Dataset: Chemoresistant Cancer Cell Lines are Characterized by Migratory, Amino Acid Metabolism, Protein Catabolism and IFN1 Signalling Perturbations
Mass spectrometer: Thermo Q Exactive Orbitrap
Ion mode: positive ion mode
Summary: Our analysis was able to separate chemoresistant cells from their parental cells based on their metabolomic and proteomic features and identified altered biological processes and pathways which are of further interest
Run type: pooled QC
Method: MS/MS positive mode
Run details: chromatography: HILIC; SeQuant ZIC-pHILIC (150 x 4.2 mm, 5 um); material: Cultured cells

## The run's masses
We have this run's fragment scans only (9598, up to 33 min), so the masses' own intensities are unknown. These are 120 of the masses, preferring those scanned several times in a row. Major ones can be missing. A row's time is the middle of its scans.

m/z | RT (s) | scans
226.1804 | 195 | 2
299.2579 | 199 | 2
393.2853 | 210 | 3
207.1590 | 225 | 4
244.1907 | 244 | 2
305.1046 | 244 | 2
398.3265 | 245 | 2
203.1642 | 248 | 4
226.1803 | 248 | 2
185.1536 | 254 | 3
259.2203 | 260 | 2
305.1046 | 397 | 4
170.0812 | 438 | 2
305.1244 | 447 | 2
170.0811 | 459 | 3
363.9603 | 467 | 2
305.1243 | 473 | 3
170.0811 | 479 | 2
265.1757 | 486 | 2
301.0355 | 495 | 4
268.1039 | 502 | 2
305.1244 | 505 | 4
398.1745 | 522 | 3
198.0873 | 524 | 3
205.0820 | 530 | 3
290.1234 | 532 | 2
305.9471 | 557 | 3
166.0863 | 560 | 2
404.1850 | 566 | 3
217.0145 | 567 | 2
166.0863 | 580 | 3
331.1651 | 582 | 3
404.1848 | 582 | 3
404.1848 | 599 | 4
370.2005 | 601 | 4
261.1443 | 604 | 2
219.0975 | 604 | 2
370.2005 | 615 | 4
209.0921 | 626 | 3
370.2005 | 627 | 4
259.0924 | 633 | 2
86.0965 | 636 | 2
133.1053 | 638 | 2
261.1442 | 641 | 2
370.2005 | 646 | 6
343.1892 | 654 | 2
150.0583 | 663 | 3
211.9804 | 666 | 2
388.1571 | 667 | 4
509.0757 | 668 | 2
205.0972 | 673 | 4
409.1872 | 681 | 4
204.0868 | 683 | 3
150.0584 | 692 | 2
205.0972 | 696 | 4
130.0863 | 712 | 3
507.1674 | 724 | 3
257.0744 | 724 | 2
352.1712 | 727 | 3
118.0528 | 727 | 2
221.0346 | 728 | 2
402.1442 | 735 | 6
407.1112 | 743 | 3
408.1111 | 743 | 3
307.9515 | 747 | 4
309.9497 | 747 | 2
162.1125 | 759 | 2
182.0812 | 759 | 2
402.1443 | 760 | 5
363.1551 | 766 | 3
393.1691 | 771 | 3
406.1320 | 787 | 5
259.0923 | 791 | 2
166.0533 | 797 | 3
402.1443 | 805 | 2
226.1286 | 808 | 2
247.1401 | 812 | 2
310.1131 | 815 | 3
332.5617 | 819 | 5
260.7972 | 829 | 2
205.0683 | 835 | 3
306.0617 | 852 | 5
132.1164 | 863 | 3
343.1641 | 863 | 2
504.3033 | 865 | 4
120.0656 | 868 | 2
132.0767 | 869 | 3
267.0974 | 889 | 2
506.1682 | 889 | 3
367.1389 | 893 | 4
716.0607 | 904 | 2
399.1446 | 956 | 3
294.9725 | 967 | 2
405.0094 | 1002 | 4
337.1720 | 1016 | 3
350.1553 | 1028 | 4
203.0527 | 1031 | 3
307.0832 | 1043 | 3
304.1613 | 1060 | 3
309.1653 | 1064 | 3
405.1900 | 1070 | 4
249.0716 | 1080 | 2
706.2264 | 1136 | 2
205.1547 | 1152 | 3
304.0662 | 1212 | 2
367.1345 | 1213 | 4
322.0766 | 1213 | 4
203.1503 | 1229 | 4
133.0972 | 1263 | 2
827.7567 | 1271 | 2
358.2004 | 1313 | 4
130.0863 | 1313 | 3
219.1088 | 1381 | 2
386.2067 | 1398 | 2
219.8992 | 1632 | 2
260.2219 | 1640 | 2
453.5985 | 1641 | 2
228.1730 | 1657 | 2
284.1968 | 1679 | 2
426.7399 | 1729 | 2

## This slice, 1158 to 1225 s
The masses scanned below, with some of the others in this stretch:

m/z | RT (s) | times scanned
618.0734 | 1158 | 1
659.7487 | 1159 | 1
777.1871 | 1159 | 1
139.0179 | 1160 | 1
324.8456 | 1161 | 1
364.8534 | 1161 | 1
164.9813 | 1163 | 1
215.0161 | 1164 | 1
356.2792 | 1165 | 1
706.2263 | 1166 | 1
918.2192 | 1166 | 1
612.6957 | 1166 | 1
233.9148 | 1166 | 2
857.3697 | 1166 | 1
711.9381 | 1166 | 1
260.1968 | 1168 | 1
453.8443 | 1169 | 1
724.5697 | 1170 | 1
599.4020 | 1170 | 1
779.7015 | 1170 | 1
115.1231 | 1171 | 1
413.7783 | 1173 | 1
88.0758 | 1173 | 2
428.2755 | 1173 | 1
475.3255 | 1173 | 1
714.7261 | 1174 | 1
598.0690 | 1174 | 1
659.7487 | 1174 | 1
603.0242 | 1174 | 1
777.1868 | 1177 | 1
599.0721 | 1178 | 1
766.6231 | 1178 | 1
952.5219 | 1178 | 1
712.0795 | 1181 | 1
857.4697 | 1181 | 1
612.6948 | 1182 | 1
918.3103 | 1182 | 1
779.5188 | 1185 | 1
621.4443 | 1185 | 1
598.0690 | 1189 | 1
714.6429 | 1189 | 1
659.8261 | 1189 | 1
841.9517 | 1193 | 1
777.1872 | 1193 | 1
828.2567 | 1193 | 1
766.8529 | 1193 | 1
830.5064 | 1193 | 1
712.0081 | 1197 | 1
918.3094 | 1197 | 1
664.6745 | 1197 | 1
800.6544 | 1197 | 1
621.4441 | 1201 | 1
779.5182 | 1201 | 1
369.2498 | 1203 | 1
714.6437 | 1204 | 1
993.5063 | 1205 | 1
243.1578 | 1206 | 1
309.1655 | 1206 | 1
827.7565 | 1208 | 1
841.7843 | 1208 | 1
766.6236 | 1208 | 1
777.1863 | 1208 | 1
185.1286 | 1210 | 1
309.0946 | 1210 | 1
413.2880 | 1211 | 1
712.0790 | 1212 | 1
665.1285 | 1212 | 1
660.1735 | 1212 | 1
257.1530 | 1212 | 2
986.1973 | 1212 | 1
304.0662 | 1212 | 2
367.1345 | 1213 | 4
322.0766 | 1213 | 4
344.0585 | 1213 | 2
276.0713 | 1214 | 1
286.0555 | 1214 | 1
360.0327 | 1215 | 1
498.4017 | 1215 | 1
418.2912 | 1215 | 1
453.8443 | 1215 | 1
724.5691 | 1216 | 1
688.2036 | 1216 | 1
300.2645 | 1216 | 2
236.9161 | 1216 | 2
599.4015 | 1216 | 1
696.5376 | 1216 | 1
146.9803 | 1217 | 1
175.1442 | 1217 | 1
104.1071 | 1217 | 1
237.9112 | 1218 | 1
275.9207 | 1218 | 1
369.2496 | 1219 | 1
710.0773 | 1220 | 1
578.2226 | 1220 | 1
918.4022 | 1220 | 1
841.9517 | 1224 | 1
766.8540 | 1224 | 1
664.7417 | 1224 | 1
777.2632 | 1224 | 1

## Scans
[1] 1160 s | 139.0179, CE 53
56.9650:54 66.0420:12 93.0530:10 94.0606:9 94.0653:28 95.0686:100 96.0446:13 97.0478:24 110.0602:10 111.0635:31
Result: No formula scored well. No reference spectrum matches. The spectrum may be mixed.

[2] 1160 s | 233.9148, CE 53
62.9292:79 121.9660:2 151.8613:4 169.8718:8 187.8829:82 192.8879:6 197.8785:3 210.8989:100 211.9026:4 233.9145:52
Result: Reads as inorganic or metal-containing ion. (p = 0.80)

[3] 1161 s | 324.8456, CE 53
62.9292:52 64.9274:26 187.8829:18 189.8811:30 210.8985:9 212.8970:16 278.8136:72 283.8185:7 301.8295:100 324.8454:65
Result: Reads as inorganic or metal-containing ion. (p = 0.80)

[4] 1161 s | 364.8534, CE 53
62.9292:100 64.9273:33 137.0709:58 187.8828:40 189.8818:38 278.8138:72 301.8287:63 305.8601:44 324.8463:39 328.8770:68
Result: Reads as inorganic or metal-containing ion. (p = 0.80)

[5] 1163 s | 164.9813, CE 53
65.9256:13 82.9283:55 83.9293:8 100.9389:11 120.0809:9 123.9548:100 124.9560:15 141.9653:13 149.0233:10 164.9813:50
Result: Reads as inorganic or metal-containing ion. (p = 0.80)

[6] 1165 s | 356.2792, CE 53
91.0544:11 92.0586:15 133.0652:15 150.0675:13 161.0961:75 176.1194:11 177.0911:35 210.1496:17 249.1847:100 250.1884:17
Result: Low-mass fragments fit 91.0544 C7H7+. Tentative formulas, best first: C20H38NO4+ 0.49. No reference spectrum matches.

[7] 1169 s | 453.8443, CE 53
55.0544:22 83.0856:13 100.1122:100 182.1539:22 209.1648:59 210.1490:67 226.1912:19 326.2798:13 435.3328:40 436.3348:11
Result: Low-mass fragments fit 100.1122 C6H14N+, 83.0856 C6H11+, 55.0544 C4H7+. No formula scored well. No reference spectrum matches. The spectrum may be mixed.

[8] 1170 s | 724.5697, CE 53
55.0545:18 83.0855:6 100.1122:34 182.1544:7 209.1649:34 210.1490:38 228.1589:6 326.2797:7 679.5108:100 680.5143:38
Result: Low-mass fragments fit 100.1122 C6H14N+, 83.0855 C6H11+, 55.0545 C4H7+. No formula scored well. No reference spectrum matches.

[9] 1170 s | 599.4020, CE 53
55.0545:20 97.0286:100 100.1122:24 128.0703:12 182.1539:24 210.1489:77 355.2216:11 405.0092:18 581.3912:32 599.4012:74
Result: Neutral losses: H2O to 581.3912. Low-mass fragments fit 128.0703 C6H10NO2+, 100.1122 C6H14N+, 97.0286 C5H5O2+, 55.0545 C4H7+. Tentative formulas, best first: C30H55N4O8+ 0.24. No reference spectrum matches.

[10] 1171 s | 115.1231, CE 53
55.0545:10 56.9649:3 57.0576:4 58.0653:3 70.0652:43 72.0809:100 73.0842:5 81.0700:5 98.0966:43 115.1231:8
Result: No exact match. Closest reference: N-Methylputrescine, CNCCCCN ([M+H]+ 103.1230), shifted by +12.0000 (+C). (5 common, 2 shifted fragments) Likely C6H14N2, observed as [M+H]+. The link is tentative.
Peak formulas, by exact mass:
  115.1231: precursor
  98.0966: C6H12N+ (loss of NH3)
  72.0809: C4H10N+ (loss of C2H5N)
  70.0652: C4H8N+ (loss of C2H7N)
  58.0653: C3H8N+ (loss of C3H7N)
  55.0545: C4H7+ (loss of C2H8N2)

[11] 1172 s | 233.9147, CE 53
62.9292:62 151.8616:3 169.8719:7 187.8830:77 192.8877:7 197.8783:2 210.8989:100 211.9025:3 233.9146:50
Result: Reads as inorganic or metal-containing ion. (p = 0.80)

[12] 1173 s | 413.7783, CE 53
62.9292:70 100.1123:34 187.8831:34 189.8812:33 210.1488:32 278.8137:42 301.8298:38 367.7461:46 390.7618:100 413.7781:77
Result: Reads as inorganic or metal-containing ion. (p = 0.80)

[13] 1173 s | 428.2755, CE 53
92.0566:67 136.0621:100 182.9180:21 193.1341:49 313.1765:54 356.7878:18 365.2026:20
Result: The ion is C21H38N3O6+. Another ion of the same compound would help confirm this.

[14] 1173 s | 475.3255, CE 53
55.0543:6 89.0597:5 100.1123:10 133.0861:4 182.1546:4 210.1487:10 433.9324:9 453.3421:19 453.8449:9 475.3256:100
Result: Low-mass fragments fit 133.0861 C6H13O3+, 100.1123 C6H14N+, 89.0597 C4H9O2+, 55.0543 C4H7+. No formula scored well. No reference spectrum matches.

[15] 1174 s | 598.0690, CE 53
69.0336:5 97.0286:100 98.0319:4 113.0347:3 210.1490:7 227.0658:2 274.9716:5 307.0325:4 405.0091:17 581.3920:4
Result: Ion C15H26N3O18P2+, likely [M+NH4]+ of C15H22N2O18P2; structure open. (p = 0.97). Likely class: Pyrimidine nucleotides.
Peak formulas, by exact mass:
  405.0091: C9H15N2O12P2+
  274.9716: C5H9O9P2+
  210.1490: C12H20NO2+
  97.0286: C5H5O2+
  69.0336: C4H5O+

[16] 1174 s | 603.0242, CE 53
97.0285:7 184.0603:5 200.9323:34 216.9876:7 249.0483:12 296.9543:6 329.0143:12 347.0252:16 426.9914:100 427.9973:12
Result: Appears at about the same time as scan 15, and the two masses fit one molecule, C15H22N2O18P2, as [M+NH4]+ there and [M+Na]+ here. Tentatively Uridine 5'-diphosphoglucuronic acid, O=C(O)C1OC(OP(=O)(O)OP(=O)(O)OCC2OC(n3ccc(=O)[nH]c3=O)C(O)C2O)C(O)C(O)C1O or a related isomer (C15H22N2O18P2, [M+Na]+). (p = 0.51).
Peak formulas, by exact mass:
  216.9876: C5H7NaO6P+
  184.0603: C8H10NO4+
  97.0285: C5H5O2+

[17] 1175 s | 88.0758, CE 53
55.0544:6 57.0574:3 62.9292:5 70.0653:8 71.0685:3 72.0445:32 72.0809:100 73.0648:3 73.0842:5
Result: The ion is C4H10NO+.

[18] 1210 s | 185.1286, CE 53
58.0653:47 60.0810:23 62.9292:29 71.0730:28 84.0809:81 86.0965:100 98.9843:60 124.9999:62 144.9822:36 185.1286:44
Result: The ion is C9H17N2O2+. (p = 0.92).
Peak formulas, by exact mass:
  185.1286: precursor
  86.0965: C5H12N+ (loss of C4H5NO2)
  84.0809: C5H10N+
  60.0810: C3H10N+
  58.0653: C3H8N+

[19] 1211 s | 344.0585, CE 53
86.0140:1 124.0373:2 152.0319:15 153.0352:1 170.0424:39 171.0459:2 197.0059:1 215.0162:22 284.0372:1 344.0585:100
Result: The ion is C11H15NNaO10+. (p = 0.99).
Peak formulas, by exact mass:
  344.0585: precursor
  215.0162: C6H8NaO7+
  170.0424: C5H9NNaO4+
  152.0319: C5H7NNaO3+
  124.0373: C4H7NNaO2+

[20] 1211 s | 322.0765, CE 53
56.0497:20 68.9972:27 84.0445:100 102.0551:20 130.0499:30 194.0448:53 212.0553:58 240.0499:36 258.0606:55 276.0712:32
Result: The ion is C11H16NO10+. (p = 1.00). Likely class: Carboxylic acids and derivatives.
Peak formulas, by exact mass:
  276.0712: C10H14NO8+ (loss of CH2O2)
  258.0606: C10H12NO7+ (loss of CH2O2 + H2O)
  240.0499: C10H10NO6+
  212.0553: C9H10NO5+
  194.0448: C9H8NO4+
  130.0499: C5H8NO3+
  102.0551: C4H8NO2+
  84.0445: C4H6NO+
  68.9972: C3HO2+
  56.0497: C3H6N+

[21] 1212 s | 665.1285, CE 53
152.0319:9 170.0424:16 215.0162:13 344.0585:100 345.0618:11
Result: Best ion formula, uncertain: C22H30N2NaO20+. (p = 0.73). Likely class: Carboxylic acids and derivatives.
Peak formulas, by exact mass:
  344.0585: C11H15NNaO10+
  215.0162: C6H8NaO7+
  170.0424: C5H9NNaO4+
  152.0319: C5H7NNaO3+

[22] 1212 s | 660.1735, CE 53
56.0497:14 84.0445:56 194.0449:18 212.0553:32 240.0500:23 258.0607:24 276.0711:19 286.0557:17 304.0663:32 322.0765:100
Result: Best ion formula, uncertain: C22H34N3O20+. Another ion of the same compound would help confirm this. (p = 0.71).
Peak formulas, by exact mass:
  322.0765: C11H16NO10+
  304.0663: C11H14NO9+
  286.0557: C11H12NO8+
  276.0711: C10H14NO8+
  258.0607: C10H12NO7+
  240.0500: C10H10NO6+
  212.0553: C9H10NO5+
  194.0449: C9H8NO4+
  84.0445: C4H6NO+
  56.0497: C3H6N+

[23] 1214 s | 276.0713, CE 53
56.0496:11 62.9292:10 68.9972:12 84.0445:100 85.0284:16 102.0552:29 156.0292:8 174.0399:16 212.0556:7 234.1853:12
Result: The ion is C10H14NO8+. (p = 1.00). Likely class: Carboxylic acids and derivatives.
Peak formulas, by exact mass:
  212.0556: C9H10NO5+ (loss of CH2O2 + H2O)
  174.0399: C6H8NO5+
  156.0292: C6H6NO4+
  102.0552: C4H8NO2+
  85.0284: C4H5O2+
  84.0445: C4H6NO+
  68.9972: C3HO2+
  56.0496: C3H6N+

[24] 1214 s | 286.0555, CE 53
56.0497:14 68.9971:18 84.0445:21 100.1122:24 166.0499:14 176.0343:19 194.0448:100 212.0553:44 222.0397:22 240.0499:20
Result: The ion is C11H12NO8+. (p = 0.99). Likely class: Carboxylic acids and derivatives.
Peak formulas, by exact mass:
  240.0499: C10H10NO6+ (loss of CH2O2)
  222.0397: C10H8NO5+ (loss of CH2O2 + H2O)
  212.0553: C9H10NO5+ (loss of C2H2O3)
  194.0448: C9H8NO4+ (loss of C2H4O4)
  176.0343: C9H6NO3+
  166.0499: C8H8NO3+
  84.0445: C4H6NO+
  68.9971: C3HO2+
  56.0497: C3H6N+

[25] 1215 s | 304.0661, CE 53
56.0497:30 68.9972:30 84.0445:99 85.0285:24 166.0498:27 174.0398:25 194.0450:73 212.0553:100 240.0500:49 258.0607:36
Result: The ion is C11H14NO9+. (p = 1.00). Likely class: Carboxylic acids and derivatives.
Peak formulas, by exact mass:
  258.0607: C10H12NO7+ (loss of CH2O2)
  240.0500: C10H10NO6+ (loss of CH2O2 + H2O)
  212.0553: C9H10NO5+ (loss of C2H4O4)
  194.0450: C9H8NO4+
  174.0398: C6H8NO5+
  166.0498: C8H8NO3+
  85.0285: C4H5O2+
  84.0445: C4H6NO+
  68.9972: C3HO2+
  56.0497: C3H6N+

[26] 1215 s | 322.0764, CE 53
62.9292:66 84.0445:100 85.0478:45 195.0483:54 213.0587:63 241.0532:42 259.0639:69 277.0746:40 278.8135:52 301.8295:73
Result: The ion is C11H16NO10+. This scan alone may not settle the call. Much of the strong signal is not assigned to this ion.

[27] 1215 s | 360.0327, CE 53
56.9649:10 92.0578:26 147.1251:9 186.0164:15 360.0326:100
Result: The ion is C11H15KNO10+. Another ion of the same compound would help confirm this.

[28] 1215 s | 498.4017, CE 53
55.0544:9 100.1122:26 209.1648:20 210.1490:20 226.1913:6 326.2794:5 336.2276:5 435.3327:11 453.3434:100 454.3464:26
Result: Neutral losses: C2H7N to 453.3434. Low-mass fragments fit 100.1122 C6H14N+, 55.0544 C4H7+. No formula scored well. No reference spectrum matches.

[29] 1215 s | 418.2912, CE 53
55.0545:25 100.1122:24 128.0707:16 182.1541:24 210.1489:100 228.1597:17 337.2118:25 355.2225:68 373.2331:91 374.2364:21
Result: Neutral losses: C2H7N to 373.2331. Tentative formulas, best first: C20H40N3O6+ 0.68. The first would be C20H39N3O6 as [M+H]+. Assuming C20H40N3O6+: assigned ions: 373.2331 C18H33N2O6+, 355.2225 C18H31N2O5+, 337.2118 C18H29N2O4+, 228.1597 C12H22NO3+, 210.1489 C12H20NO2+, 182.1541 C11H20NO+, 128.0707 C6H10NO2+, 100.1122 C6H14N+, 55.0545 C4H7+. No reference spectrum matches.

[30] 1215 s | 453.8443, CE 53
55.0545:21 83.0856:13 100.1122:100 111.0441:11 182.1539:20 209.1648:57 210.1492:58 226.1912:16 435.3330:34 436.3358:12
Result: Low-mass fragments fit 111.0441 C6H7O2+, 100.1122 C6H14N+, 83.0856 C6H11+, 55.0545 C4H7+. No formula scored well. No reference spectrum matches. The spectrum may be mixed.

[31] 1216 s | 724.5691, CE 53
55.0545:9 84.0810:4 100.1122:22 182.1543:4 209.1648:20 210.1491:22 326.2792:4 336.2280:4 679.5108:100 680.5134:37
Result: Neutral losses: C2H7N to 679.5108. Low-mass fragments fit 100.1122 C6H14N+, 55.0545 C4H7+. No formula scored well. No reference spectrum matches.

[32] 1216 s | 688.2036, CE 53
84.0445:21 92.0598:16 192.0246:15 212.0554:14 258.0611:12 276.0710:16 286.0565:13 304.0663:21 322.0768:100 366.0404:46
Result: Low-mass fragments fit 84.0445 C4H6NO+. No formula scored well. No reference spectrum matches.

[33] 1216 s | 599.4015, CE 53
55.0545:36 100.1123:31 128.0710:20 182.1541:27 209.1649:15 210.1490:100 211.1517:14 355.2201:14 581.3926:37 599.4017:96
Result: Neutral losses: H2O to 581.3926. Tentative formulas, best first: C30H55N4O8+ 0.87. The first would be C30H54N4O8 as [M+H]+. Assuming C30H55N4O8+: peaks explained: 581.3926 C30H53N4O7+, 210.1490 C12H20NO2+, 209.1649 C12H21N2O+, 182.1541 C11H20NO+, 128.0710 C6H10NO2+, 100.1123 C6H14N+, 55.0545 C4H7+. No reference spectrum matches.

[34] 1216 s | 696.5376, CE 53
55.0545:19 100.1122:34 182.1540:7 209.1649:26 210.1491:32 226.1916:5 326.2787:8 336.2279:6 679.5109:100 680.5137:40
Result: Tentatively O=C1CCCCC(=O)NCCCCCCNC(=O)CCCCC(=O)NCCCCCCNC(=O)CCCCC(=O)NCCCCCCN1 or a related isomer (C36H66N6O6, [M+NH4]+). (p = 0.51).
Structure candidates for C36H66N6O6 [M+NH4]+, most likely first:
  O=C1CCCCC(=O)NCCCCCCNC(=O)CCCCC(=O)NCCCCCCNC(=O)CCCCC(=O)NCCCCCCN1: 36%
  other: 64%
Peak formulas, by exact mass:
  679.5109: C36H67N6O6+ (loss of NH3)
  336.2279: C18H30N3O3+
  226.1916: C12H24N3O+
  210.1491: C12H20NO2+
  209.1649: C12H21N2O+
  182.1540: C11H20NO+
  100.1122: C6H14N+
  55.0545: C4H7+

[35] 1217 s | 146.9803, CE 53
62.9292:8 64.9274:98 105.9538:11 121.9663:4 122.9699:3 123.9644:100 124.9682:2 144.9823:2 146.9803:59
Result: Reads as inorganic or metal-containing ion. (p = 0.80)

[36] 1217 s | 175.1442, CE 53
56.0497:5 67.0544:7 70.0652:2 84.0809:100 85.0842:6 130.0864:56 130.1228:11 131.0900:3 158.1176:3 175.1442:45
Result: Level 2: N6,N6-Dimethyllysine | C8H18N2O2 | [M+H]+ | C(CCCC(N)C(=O)O)N(C)C. Compound class: Organic acids and derivatives > Carboxylic acids and derivatives.
Peak formulas, by exact mass:
  175.1442: precursor
  158.1176: C8H16NO2+ (loss of NH3)
  130.1228: C7H16NO+ (loss of CH3NO)
  130.0864: C6H12NO2+ (loss of C2H7N)
  84.0809: C5H10N+ (loss of C3H9NO2)
  56.0497: C3H6N+

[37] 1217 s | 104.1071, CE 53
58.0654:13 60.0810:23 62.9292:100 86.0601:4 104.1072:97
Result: The ion is C5H14NO+. The spectrum may be mixed.

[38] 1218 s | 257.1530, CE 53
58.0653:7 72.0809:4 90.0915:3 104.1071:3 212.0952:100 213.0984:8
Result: Neutral losses: C2H7N to 212.0952. Low-mass fragments fit 58.0653 C3H8N+. No formula scored well. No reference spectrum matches.

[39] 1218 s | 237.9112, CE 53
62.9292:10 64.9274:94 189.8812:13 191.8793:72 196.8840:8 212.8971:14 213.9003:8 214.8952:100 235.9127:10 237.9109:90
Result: Reads as inorganic or metal-containing ion. (p = 0.80)

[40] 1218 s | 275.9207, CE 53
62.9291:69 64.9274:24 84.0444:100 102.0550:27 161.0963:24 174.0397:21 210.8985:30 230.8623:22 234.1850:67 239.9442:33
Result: Neutral losses: HCl to 239.9442, C2H7N to 230.8623. No formula scored well. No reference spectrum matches.

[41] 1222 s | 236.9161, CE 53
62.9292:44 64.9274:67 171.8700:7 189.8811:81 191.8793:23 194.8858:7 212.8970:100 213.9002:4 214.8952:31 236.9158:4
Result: Reads as inorganic or metal-containing ion. (p = 0.80)

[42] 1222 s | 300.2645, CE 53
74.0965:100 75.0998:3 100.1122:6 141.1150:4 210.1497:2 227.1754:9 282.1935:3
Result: Tentative formulas, best first: C16H34N3O2+ 0.75. The first would be C16H33N3O2 as [M+H]+. Assuming C16H34N3O2+: peaks explained: 227.1754 C12H23N2O2+, 100.1122 C6H14N+, 74.0965 C4H12N+. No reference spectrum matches.

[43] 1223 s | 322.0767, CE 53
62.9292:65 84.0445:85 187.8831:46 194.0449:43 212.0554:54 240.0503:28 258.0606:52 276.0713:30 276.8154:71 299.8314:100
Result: Best ion formula, uncertain: C11H16NO10+. (p = 0.83). Likely class: Carboxylic acids and derivatives.
Structure candidates for C11H15NO10 [M+H]+, most likely first:
  O=C(O)CCC(NC(=O)C(O)(CC(=O)O)CC(=O)O)C(=O)O: 21%
  NC(CCC(=O)OC(CC(=O)O)(CC(=O)O)C(=O)O)C(=O)O: 8%
  NC(CCC(=O)O)C(=O)OC(CC(=O)O)(CC(=O)O)C(=O)O: 6%
  NC(CCC(=O)OC(=O)CC(O)(CC(=O)O)C(=O)O)C(=O)O: 5%
  O=C(O)CCC(NC(=O)C1OC(=O)C(O)C(O)C1O)C(=O)O (in silico): 3%
  other: 57%
Peak formulas, by exact mass:
  276.0713: C10H14NO8+ (loss of CH2O2)
  258.0606: C10H12NO7+ (loss of CH2O2 + H2O)
  240.0503: C10H10NO6+
  212.0554: C9H10NO5+
  194.0449: C9H8NO4+
  84.0445: C4H6NO+

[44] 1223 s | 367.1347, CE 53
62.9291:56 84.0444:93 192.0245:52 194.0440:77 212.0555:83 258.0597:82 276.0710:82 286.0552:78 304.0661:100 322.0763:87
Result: Neutral losses: C2H7N to 322.0763, C3H9NO2 to 276.0710. Low-mass fragments fit 84.0444 C4H6NO+. No formula scored well. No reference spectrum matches.

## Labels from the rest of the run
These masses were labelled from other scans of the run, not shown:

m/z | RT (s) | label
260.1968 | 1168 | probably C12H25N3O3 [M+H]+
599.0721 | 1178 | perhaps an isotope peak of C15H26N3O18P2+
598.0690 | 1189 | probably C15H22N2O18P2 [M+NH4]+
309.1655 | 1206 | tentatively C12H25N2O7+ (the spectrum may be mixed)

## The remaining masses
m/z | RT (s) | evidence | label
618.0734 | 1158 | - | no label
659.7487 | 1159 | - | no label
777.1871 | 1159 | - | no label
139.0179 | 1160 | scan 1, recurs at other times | no label (perhaps background, or a peak's tail)
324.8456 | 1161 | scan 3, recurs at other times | probably an inorganic or metal-containing ion (perhaps background, or a peak's tail)
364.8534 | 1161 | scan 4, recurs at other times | probably an inorganic or metal-containing ion (perhaps background, or a peak's tail)
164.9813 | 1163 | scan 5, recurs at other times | probably an inorganic or metal-containing ion (perhaps background, or a peak's tail)
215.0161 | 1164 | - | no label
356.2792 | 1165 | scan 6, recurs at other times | no label (perhaps background, or a peak's tail)
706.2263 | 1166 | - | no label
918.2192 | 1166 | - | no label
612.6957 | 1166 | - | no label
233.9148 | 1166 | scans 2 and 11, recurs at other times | probably an inorganic or metal-containing ion (perhaps background, or a peak's tail)
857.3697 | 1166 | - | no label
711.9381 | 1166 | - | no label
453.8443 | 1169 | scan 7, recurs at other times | no label (perhaps background, or a peak's tail)
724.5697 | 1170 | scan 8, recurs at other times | no label (perhaps background, or a peak's tail)
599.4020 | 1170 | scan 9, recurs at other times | no label (perhaps background, or a peak's tail)
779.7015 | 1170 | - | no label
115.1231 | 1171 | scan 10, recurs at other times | probably C6H14N2 [M+H]+ (perhaps background, or a peak's tail)
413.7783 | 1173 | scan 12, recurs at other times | probably an inorganic or metal-containing ion (perhaps background, or a peak's tail)
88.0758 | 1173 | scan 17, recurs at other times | probably C4H10NO+ (perhaps background, or a peak's tail)
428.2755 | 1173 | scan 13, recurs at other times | probably C21H38N3O6+ (perhaps background, or a peak's tail)
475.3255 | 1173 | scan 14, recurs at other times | no label (perhaps background, or a peak's tail)
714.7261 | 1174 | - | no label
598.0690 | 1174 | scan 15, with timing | probably [M+NH4]+ of the molecule that gives 603.0242 (tentatively Uridine 5'-diphosphoglucuronic acid or an isomer)
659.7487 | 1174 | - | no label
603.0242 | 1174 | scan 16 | tentatively Uridine 5'-diphosphoglucuronic acid or an isomer, C15H22N2O18P2 [M+Na]+
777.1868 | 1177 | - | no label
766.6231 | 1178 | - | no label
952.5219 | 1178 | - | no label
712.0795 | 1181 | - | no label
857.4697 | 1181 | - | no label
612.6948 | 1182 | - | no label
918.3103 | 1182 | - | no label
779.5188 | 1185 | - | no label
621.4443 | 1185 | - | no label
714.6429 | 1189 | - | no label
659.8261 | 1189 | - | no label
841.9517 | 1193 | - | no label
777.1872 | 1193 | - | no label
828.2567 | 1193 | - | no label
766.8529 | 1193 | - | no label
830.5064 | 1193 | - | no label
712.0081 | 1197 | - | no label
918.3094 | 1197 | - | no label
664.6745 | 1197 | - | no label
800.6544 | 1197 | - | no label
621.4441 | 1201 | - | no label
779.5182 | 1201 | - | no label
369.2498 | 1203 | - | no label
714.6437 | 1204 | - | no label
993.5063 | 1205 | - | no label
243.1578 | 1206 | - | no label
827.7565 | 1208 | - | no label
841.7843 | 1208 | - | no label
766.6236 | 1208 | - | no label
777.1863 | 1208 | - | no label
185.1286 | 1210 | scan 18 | C9H17N2O2+
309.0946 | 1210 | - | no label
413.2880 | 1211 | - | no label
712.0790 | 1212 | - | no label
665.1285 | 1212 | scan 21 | tentatively C22H30N2NaO20+
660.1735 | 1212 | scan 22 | tentatively C22H34N3O20+
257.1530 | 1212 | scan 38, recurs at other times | no label (perhaps background, or a peak's tail)
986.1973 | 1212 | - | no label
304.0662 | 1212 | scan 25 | C11H14NO9+
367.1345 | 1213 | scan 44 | no label
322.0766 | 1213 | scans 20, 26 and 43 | C11H16NO10+
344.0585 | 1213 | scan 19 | C11H15NNaO10+
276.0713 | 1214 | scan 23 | C10H14NO8+
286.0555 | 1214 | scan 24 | C11H12NO8+
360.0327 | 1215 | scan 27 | probably C11H15KNO10+
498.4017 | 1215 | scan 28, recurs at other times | no label (perhaps background, or a peak's tail)
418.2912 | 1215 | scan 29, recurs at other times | no label (perhaps background, or a peak's tail)
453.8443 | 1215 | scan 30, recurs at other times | no label (perhaps background, or a peak's tail)
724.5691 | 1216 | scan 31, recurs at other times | no label (perhaps background, or a peak's tail)
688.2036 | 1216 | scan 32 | no label
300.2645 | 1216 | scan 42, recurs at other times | no label (perhaps background, or a peak's tail)
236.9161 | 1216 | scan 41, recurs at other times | probably an inorganic or metal-containing ion (perhaps background, or a peak's tail)
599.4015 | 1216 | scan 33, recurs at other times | no label (perhaps background, or a peak's tail)
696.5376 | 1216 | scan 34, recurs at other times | tentatively O=C1CCCCC(=O)NCCCCCCNC(=O)CCCCC(=O)NCCCCCCNC(=O)CCCCC(=O)NCCCCCCN1 or an isomer, C36H66N6O6 [M+NH4]+, usually a lab contaminant (perhaps background, or a peak's tail)
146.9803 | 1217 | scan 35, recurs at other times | probably an inorganic or metal-containing ion (perhaps background, or a peak's tail)
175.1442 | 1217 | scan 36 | putatively N6,N6-Dimethyllysine, C8H18N2O2 [M+H]+
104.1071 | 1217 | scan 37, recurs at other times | probably C5H14NO+ (the spectrum may be mixed) (perhaps background, or a peak's tail)
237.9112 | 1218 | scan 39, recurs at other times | probably an inorganic or metal-containing ion (perhaps background, or a peak's tail)
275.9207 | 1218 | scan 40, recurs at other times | no label (perhaps background, or a peak's tail)
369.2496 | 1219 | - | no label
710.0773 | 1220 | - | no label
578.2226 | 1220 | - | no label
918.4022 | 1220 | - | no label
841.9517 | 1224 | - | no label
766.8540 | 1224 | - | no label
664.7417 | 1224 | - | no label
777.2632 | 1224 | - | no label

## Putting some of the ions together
- At 1174 s, 2 masses probably come from one molecule, tentatively Uridine 5'-diphosphoglucuronic acid or an isomer (C15H22N2O18P2): 603.0242 [M+Na]+ and 598.0690 [M+NH4]+.